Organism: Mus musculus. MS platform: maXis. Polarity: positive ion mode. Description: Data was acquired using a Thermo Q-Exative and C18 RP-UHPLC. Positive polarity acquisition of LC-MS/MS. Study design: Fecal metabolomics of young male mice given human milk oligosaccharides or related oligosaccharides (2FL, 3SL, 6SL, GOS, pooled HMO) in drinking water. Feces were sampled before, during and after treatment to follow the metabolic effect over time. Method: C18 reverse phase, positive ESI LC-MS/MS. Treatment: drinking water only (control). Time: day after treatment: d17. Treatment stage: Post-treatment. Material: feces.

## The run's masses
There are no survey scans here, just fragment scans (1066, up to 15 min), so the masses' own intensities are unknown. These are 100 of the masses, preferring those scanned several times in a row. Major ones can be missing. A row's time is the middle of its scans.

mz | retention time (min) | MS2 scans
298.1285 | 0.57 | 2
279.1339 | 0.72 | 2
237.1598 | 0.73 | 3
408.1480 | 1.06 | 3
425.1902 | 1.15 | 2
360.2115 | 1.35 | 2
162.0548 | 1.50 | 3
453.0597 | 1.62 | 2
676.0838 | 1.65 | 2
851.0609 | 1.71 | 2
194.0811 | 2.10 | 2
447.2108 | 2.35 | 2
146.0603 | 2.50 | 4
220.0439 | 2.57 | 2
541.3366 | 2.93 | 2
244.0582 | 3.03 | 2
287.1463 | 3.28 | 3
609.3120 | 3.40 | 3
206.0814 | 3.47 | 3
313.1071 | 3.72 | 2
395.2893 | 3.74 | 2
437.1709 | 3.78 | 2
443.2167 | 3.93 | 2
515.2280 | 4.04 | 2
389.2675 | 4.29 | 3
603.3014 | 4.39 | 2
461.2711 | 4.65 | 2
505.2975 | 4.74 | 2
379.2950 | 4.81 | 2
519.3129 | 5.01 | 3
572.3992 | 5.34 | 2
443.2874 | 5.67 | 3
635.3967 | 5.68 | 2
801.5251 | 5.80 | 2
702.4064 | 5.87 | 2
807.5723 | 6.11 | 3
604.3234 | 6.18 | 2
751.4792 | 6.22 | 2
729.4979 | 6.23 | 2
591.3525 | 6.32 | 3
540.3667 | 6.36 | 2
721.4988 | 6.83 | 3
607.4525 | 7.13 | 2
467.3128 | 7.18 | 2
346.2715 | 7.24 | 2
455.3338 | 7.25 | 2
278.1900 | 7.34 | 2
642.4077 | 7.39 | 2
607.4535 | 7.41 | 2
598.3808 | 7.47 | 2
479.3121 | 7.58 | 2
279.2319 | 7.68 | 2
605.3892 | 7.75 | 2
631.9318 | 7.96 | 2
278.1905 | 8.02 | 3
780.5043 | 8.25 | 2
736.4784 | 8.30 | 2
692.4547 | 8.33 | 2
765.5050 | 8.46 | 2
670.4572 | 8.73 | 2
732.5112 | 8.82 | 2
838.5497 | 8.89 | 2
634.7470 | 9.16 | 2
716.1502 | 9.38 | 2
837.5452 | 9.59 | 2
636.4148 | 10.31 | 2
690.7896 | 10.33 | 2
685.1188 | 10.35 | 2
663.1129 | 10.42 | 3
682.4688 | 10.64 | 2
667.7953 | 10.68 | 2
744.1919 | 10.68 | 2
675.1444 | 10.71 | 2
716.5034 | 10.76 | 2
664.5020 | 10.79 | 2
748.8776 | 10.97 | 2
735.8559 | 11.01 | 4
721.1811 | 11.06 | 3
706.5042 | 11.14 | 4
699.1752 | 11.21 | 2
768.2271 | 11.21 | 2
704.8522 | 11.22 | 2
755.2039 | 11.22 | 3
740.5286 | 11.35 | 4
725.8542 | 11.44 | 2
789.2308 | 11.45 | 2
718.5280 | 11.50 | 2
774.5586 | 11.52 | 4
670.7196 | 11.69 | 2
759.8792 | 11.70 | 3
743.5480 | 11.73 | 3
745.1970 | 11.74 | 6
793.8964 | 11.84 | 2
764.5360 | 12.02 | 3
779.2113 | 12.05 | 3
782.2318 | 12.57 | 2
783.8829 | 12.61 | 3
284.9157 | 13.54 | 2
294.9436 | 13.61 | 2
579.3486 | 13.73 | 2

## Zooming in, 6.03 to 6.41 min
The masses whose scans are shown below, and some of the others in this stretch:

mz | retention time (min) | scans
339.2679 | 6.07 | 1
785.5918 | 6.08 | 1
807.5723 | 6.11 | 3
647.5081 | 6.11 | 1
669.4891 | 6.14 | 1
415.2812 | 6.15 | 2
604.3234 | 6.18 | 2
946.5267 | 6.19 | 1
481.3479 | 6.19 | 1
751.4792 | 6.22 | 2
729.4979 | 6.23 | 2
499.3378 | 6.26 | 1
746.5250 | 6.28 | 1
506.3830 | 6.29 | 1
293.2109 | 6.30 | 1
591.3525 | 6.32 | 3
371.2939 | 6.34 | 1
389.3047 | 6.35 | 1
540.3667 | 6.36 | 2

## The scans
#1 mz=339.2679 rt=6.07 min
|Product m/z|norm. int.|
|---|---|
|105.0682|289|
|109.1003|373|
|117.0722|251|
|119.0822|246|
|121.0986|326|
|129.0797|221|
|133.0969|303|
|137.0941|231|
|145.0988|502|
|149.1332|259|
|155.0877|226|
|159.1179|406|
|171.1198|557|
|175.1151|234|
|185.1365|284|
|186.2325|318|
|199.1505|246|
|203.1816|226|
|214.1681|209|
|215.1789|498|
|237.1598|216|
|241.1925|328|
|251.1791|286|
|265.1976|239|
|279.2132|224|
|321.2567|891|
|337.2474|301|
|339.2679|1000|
Ion formula probably C24H35O+. Some main peaks are unassigned, so the spectrum may be mixed.

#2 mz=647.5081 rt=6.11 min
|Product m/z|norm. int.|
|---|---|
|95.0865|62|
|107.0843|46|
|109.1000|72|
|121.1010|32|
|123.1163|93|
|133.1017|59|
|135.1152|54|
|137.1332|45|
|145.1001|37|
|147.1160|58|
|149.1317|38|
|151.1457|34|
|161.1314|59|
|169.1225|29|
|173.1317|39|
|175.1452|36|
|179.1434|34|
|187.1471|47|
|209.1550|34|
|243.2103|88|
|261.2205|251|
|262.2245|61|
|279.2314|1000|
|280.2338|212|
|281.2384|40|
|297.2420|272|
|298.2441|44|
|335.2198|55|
Ion formula probably C36H71O9+.
Assigned peaks: 95.0865 C7H11+; 107.0843 C8H11+; 109.1000 C8H13+; 123.1163 C9H15+; 133.1017 C10H13+; 135.1152 C10H15+; 137.1332 C10H17+; 147.1160 C11H15+; 161.1314 C12H17+; 187.1471 C14H19+; 243.2103 C18H27+; 261.2205 C18H29O+; 279.2314 C18H31O2+; 297.2420 C18H33O3+; 335.2198 C20H31O4+

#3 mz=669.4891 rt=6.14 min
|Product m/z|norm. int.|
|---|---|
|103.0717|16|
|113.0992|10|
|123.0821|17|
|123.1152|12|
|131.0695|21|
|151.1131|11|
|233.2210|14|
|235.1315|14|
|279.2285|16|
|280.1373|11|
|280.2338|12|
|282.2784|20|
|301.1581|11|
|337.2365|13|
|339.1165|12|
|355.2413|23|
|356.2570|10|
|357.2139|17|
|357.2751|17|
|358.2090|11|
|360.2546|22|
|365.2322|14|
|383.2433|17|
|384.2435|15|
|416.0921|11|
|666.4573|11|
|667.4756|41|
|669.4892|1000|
Ion formula probably C36H70NaO9+. Another ion of the same compound would help confirm this.

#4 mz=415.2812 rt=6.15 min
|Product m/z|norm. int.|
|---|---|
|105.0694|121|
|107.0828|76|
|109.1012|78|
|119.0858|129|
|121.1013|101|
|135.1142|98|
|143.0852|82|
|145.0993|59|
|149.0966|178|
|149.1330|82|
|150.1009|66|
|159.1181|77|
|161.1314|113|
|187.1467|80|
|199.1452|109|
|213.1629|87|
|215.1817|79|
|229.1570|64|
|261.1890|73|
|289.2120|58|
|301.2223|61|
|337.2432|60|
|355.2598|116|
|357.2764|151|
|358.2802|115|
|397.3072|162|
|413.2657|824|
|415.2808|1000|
Ion formula probably C24H40NaO4+. Class: Steroids and steroid derivatives.
Assigned peaks: 105.0694 C8H9+; 109.1012 C8H13+; 119.0858 C9H11+; 121.1013 C9H13+; 143.0852 C11H11+; 149.0966 C10H13O+; 149.1330 C11H17+; 161.1314 C12H17+; 213.1629 C16H21+; 289.2120 C17H30NaO2+; 355.2598 C22H36NaO2+ loss of C2H4O2; 415.2808 C24H40NaO4+ precursor

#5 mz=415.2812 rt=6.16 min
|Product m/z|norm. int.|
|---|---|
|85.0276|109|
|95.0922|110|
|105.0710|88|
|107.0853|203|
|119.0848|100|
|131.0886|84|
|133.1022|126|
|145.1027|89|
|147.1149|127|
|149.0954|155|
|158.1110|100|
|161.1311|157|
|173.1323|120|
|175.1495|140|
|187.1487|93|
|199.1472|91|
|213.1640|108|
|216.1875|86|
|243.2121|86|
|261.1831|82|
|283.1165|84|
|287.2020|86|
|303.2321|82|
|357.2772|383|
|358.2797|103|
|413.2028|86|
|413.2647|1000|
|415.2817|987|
The ion is C24H40NaO4+.

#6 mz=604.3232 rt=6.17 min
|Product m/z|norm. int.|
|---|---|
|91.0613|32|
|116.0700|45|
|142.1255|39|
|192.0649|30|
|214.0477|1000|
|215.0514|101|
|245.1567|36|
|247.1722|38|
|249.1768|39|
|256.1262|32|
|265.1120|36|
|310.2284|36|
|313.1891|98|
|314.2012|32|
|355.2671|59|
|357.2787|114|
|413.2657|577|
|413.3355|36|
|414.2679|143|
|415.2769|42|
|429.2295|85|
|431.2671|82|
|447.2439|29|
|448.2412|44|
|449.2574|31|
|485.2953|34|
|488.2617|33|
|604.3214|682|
Likely formula C34H47NO7 ([M+Na]+, ion C34H47NNaO7+). Class: Steroids and steroid derivatives. Another ion of the same compound would help confirm this.
Assigned peaks: 116.0700 C5H10NO2+; 357.2787 C24H37O2+; 429.2295 C25H33O6+; 604.3214 C34H47NNaO7+ precursor

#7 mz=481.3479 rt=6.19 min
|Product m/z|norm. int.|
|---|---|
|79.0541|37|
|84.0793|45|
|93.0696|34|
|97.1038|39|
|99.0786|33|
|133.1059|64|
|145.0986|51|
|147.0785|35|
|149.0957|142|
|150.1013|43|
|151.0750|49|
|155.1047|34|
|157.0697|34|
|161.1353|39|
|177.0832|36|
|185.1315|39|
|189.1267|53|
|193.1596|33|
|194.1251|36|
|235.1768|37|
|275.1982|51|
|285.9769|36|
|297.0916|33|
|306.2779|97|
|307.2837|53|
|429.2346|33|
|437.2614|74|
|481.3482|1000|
Low-mass fragments fit 93.0696 C7H9+, 84.0793 C5H10N+, 79.0541 C6H7+. Commonly read as 84.0793 (lysine or pipecolate immonium), though other structures fit.

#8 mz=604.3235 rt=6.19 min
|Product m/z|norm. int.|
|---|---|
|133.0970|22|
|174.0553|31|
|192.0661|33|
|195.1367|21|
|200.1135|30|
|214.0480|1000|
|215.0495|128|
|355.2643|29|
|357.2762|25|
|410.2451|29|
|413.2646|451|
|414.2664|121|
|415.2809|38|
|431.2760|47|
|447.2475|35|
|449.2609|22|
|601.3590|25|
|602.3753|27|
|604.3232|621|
Ion formula probably C34H47NNaO7+.
Ranked candidates for C34H47NO7 [M+Na]+: CC(CCC(=O)O)C1CCC2C3C(O)CC4CC(OC(=O)CC5C(=O)Nc6ccccc65)CCC4(C)C3CC(O)C12C (in silico): 23%; something else: 77%

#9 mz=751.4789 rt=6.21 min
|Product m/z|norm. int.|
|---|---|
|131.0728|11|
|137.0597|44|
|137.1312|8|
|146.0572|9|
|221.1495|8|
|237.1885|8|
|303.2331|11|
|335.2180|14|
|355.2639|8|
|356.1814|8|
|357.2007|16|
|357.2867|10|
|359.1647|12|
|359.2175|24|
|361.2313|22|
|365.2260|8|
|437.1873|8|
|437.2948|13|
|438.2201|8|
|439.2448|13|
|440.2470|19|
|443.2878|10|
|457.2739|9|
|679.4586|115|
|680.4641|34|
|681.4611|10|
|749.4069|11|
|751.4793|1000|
Ion formula probably C36H72NaO14+. Another ion of the same compound would help confirm this.
Assigned peaks: 137.0597 C8H9O2+; 137.1312 C10H17+; 221.1495 C12H22NaO2+; 303.2331 C20H31O2+; 355.2639 C24H35O2+; 437.1873 C15H33O14+; 457.2739 C22H42NaO8+; 751.4793 C36H72NaO14+ precursor

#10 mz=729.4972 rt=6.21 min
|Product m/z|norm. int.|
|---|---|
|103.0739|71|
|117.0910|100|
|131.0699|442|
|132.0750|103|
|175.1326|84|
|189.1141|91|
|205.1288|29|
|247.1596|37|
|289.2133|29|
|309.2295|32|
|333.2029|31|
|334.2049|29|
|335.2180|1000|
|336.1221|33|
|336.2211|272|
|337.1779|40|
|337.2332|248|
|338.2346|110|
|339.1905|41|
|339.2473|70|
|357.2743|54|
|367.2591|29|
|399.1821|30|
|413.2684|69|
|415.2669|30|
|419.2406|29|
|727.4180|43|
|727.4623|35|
Ion formula probably C36H73O14+. This scan alone may not settle the call. Some main peaks are unassigned, so the spectrum may be mixed.

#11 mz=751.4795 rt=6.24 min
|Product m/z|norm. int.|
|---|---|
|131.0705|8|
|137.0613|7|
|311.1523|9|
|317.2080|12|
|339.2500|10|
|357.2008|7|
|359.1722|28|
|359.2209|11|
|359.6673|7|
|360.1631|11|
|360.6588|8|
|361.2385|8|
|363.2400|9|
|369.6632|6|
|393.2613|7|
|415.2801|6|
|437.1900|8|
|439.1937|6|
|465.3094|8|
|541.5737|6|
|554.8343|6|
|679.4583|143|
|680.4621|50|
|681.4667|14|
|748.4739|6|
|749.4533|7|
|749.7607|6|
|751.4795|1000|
Ion formula probably C36H72NaO14+. Another ion of the same compound would help confirm this.
Assigned peaks: 131.0705 C6H11O3+; 361.2385 C22H33O4+; 751.4795 C36H72NaO14+ precursor

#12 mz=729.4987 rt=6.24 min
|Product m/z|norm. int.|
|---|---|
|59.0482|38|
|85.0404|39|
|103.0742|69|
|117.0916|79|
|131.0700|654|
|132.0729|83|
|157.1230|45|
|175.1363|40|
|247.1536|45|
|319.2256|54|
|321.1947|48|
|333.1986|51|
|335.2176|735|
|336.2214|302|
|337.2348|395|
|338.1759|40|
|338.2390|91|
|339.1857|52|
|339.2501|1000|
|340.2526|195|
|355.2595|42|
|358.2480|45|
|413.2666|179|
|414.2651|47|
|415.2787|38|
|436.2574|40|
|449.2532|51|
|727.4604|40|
Ion formula probably C36H73O14+.
Ranked candidates for C36H72O14 [M+H]+: CC(O)COC(C)COC(C)COC(C)COC(C)COC(C)COC(C)COC(C)COC(C)COC(C)COC(C)COCCC(=O)O: 17%; CC(O)COC(C)COC(C)COC(C)COC(C)COC(C)COC(C)COC(C)COC(C)COC(C)COC(C)COC(C)C(=O)O (in silico): 11%; something else: 72%
Assigned peaks: 103.0742 C5H11O2+; 117.0916 C6H13O2+; 131.0700 C6H11O3+; 157.1230 C9H17O2+; 247.1536 C12H23O5+; 319.2256 C20H31O3+; 337.2348 C20H33O4+; 339.2501 C20H35O4+; 355.2595 C24H35O2+

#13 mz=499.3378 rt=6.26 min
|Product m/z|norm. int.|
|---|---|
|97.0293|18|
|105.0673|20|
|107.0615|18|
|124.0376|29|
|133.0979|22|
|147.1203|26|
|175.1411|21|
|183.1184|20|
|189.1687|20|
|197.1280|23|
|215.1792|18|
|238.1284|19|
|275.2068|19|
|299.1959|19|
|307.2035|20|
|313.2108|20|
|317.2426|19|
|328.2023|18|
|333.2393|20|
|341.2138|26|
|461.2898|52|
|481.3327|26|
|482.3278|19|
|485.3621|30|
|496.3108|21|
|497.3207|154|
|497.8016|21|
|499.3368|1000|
Low-mass fragments fit 97.0293 C5H5O2+.

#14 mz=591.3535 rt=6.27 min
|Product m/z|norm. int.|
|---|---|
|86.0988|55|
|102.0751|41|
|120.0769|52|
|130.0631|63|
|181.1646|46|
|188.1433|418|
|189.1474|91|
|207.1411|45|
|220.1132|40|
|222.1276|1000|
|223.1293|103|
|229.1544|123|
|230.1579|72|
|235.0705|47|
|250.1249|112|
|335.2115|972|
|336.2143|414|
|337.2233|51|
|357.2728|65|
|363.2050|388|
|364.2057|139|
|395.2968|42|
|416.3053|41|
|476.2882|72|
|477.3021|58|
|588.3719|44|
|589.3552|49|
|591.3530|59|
Ion formula probably C34H47N4O5+.
Assigned peaks: 120.0769 C3H10N3O2+; 188.1433 C13H18N+; 220.1132 C16H14N+; 222.1276 C16H16N+; 229.1544 C11H21N2O3+; 235.0705 C11H11N2O4+; 335.2115 C22H27N2O+; 337.2233 C17H29N4O3+; 357.2728 C19H37N2O4+; 363.2050 C23H27N2O2+; 416.3053 C28H38N3+; 476.2882 C29H38N3O3+; 591.3530 C34H47N4O5+ precursor

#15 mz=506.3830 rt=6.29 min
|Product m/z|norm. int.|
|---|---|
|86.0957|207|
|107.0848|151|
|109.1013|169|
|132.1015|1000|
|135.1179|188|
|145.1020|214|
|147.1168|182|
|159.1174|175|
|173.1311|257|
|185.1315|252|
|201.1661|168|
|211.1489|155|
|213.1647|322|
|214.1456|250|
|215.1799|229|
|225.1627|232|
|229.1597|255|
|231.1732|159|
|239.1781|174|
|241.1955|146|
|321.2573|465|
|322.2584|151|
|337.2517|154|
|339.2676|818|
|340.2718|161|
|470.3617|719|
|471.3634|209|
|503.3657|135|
Likely leucinodeoxycholic acid, CC(C)CC(NC(=O)CCC(C)C1CCC2C3CCC4CC(O)CCC4(C)C3CC(O)C12C)C(=O)O or a close isomer (C30H51NO5, [M+H]+). Class: Steroids and steroid derivatives.
Assigned peaks: 86.0957 C5H12N+; 107.0848 C8H11+; 109.1013 C8H13+; 132.1015 C6H14NO2+; 145.1020 C11H13+; 147.1168 C11H15+; 159.1174 C12H15+; 173.1311 C13H17+; 185.1315 C14H17+; 211.1489 C16H19+; 213.1647 C16H21+; 215.1799 C16H23+; 225.1627 C17H21+; 229.1597 C16H21O+; 231.1732 C16H23O+; 239.1781 C18H23+; 241.1955 C18H25+; 470.3617 C30H48NO3+ loss of 2 H2O

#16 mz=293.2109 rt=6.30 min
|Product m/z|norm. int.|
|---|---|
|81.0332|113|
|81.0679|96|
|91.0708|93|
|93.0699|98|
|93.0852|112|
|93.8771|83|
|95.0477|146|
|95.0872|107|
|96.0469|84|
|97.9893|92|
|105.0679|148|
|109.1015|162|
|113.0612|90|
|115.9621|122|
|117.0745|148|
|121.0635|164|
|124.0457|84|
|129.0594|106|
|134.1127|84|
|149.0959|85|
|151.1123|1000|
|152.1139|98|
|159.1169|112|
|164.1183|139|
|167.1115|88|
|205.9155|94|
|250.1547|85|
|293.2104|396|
Ion formula probably C18H29O3+.
Ranked candidates for C18H28O3 [M+H]+: colnelenic acid, CCC=CCC=CC=COC=CCCCCCCC(=O)O: 5%; Mueggelone, CCC=CCC1OC1C=CC1CCCCCCCC(=O)O1: 4%; something else: 91%
Assigned peaks: 81.0332 C5H5O+; 93.0699 C7H9+; 95.0477 C6H7O+; 109.1015 C8H13+; 121.0635 C8H9O+; 149.0959 C10H13O+; 151.1123 C10H15O+; 159.1169 C12H15+; 293.2104 C18H29O3+ precursor

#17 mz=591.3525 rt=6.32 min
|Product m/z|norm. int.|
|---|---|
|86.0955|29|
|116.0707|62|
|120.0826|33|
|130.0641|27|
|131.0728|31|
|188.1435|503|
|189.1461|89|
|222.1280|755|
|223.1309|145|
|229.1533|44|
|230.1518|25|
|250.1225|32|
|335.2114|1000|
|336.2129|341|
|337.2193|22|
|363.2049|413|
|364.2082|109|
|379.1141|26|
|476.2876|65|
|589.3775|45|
Ion formula probably C34H47N4O5+.
Assigned peaks: 116.0707 C5H10NO2+; 188.1435 C13H18N+; 222.1280 C16H16N+; 229.1533 C11H21N2O3+; 335.2114 C22H27N2O+; 363.2049 C23H27N2O2+; 476.2876 C29H38N3O3+

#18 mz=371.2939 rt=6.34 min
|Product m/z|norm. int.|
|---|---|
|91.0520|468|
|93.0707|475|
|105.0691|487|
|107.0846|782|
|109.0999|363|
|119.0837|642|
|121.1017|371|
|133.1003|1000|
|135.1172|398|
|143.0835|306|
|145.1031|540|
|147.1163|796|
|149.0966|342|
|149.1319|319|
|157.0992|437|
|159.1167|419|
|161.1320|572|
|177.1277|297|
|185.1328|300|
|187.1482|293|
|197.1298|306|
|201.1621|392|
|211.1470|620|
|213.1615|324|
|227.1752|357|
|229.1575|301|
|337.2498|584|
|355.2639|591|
Likely formula C25H42O4 ([M+H-2H2O]+, ion C25H39O2+). Class: Steroids and steroid derivatives.
Ranked candidates: COC(=O)CCC(C)C1CCC2C3CCC4C=CCCC4(C)C3CC(O)C12C as [M+H-H2O]+: 5%; COC(=O)CCC(C)C1CCC2C3CCC4CC(O)CCC4(C)C3C(O)CC12C as [M+H-2H2O]+: 5%; CC(CCC(=O)O)C1CCC2C3C(O)C(C)C4CC(O)CCC4(C)C3CCC12C as [M+H-2H2O]+: 4%; COC1CC2C(CCC3CC(O)CCC32C)C2CCC(C(C)CCC(=O)O)C12C as [M+H-2H2O]+: 4%; something else: 82%
Assigned peaks: 93.0707 C7H9+; 105.0691 C8H9+; 107.0846 C8H11+; 109.0999 C8H13+; 121.1017 C9H13+; 133.1003 C10H13+; 135.1172 C10H15+; 147.1163 C11H15+; 149.0966 C10H13O+; 149.1319 C11H17+; 159.1167 C12H15+; 161.1320 C12H17+; 177.1277 C12H17O+; 185.1328 C14H17+; 187.1482 C14H19+; 201.1621 C15H21+; 211.1470 C16H19+; 213.1615 C16H21+; 229.1575 C16H21O+; 337.2498 C24H33O+; 355.2639 C24H35O2+ loss of CH4

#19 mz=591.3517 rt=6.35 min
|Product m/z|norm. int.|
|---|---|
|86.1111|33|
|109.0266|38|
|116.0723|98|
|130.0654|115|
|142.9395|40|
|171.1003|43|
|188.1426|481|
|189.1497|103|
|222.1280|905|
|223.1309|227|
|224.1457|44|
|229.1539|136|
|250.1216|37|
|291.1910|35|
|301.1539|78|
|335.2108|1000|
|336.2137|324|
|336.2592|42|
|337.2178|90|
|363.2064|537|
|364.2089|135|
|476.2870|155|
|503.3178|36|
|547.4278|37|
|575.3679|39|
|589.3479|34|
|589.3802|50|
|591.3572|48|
Ion formula probably C34H47N4O5+.
Assigned peaks: 130.0654 C9H8N+; 171.1003 C9H15O3+; 188.1426 C13H18N+; 222.1280 C16H16N+; 229.1539 C11H21N2O3+; 301.1539 C17H21N2O3+; 335.2108 C22H27N2O+; 363.2064 C23H27N2O2+; 476.2870 C29H38N3O3+; 591.3572 C34H47N4O5+ precursor

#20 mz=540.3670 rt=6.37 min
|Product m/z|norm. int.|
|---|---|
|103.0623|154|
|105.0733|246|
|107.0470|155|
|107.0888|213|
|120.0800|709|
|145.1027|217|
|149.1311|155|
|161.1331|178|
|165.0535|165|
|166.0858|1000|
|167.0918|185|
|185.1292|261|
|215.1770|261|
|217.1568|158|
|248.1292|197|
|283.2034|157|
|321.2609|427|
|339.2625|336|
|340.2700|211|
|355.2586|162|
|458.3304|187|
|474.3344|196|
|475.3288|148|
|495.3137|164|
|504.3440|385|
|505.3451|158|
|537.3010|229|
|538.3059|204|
Likely formula C33H49NO5 ([M+H]+, ion C33H50NO5+). Class: Steroids and steroid derivatives.
Ranked candidates for C33H49NO5 [M+H]+: Phenylalanine conjugated chenodeoxycholic acid, CC(CCC(=O)NC(Cc1ccccc1)C(=O)O)C1CCC2C3C(O)CC4CC(O)CCC4(C)C3CCC12C: 19%; Phe-DCA, CC(CCC(=O)NC(Cc1ccccc1)C(=O)O)C1CCC2C3CCC4CC(O)CCC4(C)C3CC(O)C12C: 6%; CC(CCC(=O)NC(CC(=O)O)c1ccccc1)C1CCC2C3C(O)CC4CC(O)CCC4(C)C3CCC12C: 4%; something else: 71%
Assigned peaks: 120.0800 C8H10N+; 149.1311 C11H17+; 161.1331 C12H17+; 165.0535 C9H9O3+; 166.0858 C9H12NO2+; 217.1568 C15H21O+; 248.1292 C14H18NO3+; 283.2034 C20H27O+; 321.2609 C17H37O5+; 474.3344 C32H44NO2+; 504.3440 C33H46NO3+ loss of 2 H2O

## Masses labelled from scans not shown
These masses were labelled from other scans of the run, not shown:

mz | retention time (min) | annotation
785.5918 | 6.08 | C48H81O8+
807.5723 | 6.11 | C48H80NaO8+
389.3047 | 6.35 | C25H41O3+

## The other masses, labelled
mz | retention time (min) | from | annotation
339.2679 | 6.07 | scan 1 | tentatively C24H35O+ (the spectrum may be mixed)
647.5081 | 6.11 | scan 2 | tentatively C36H71O9+
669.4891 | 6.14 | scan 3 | tentatively C36H70NaO9+
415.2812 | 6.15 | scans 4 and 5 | tentatively C24H40NaO4+
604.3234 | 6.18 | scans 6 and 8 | probably C34H47NO7 [M+Na]+
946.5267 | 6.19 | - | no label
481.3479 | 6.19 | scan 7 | no label
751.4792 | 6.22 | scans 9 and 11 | tentatively C36H72NaO14+
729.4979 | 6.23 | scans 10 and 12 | tentatively C36H73O14+ (the spectrum may be mixed)
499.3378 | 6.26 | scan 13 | no label
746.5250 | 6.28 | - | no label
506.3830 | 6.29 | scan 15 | likely leucinodeoxycholic acid or an isomer, C30H51NO5 [M+H]+
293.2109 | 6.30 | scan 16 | tentatively C18H29O3+
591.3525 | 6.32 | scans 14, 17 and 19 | tentatively C34H47N4O5+
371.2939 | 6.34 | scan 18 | probably C25H42O4 [M+H-2H2O]+
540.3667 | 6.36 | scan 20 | probably C33H49NO5 [M+H]+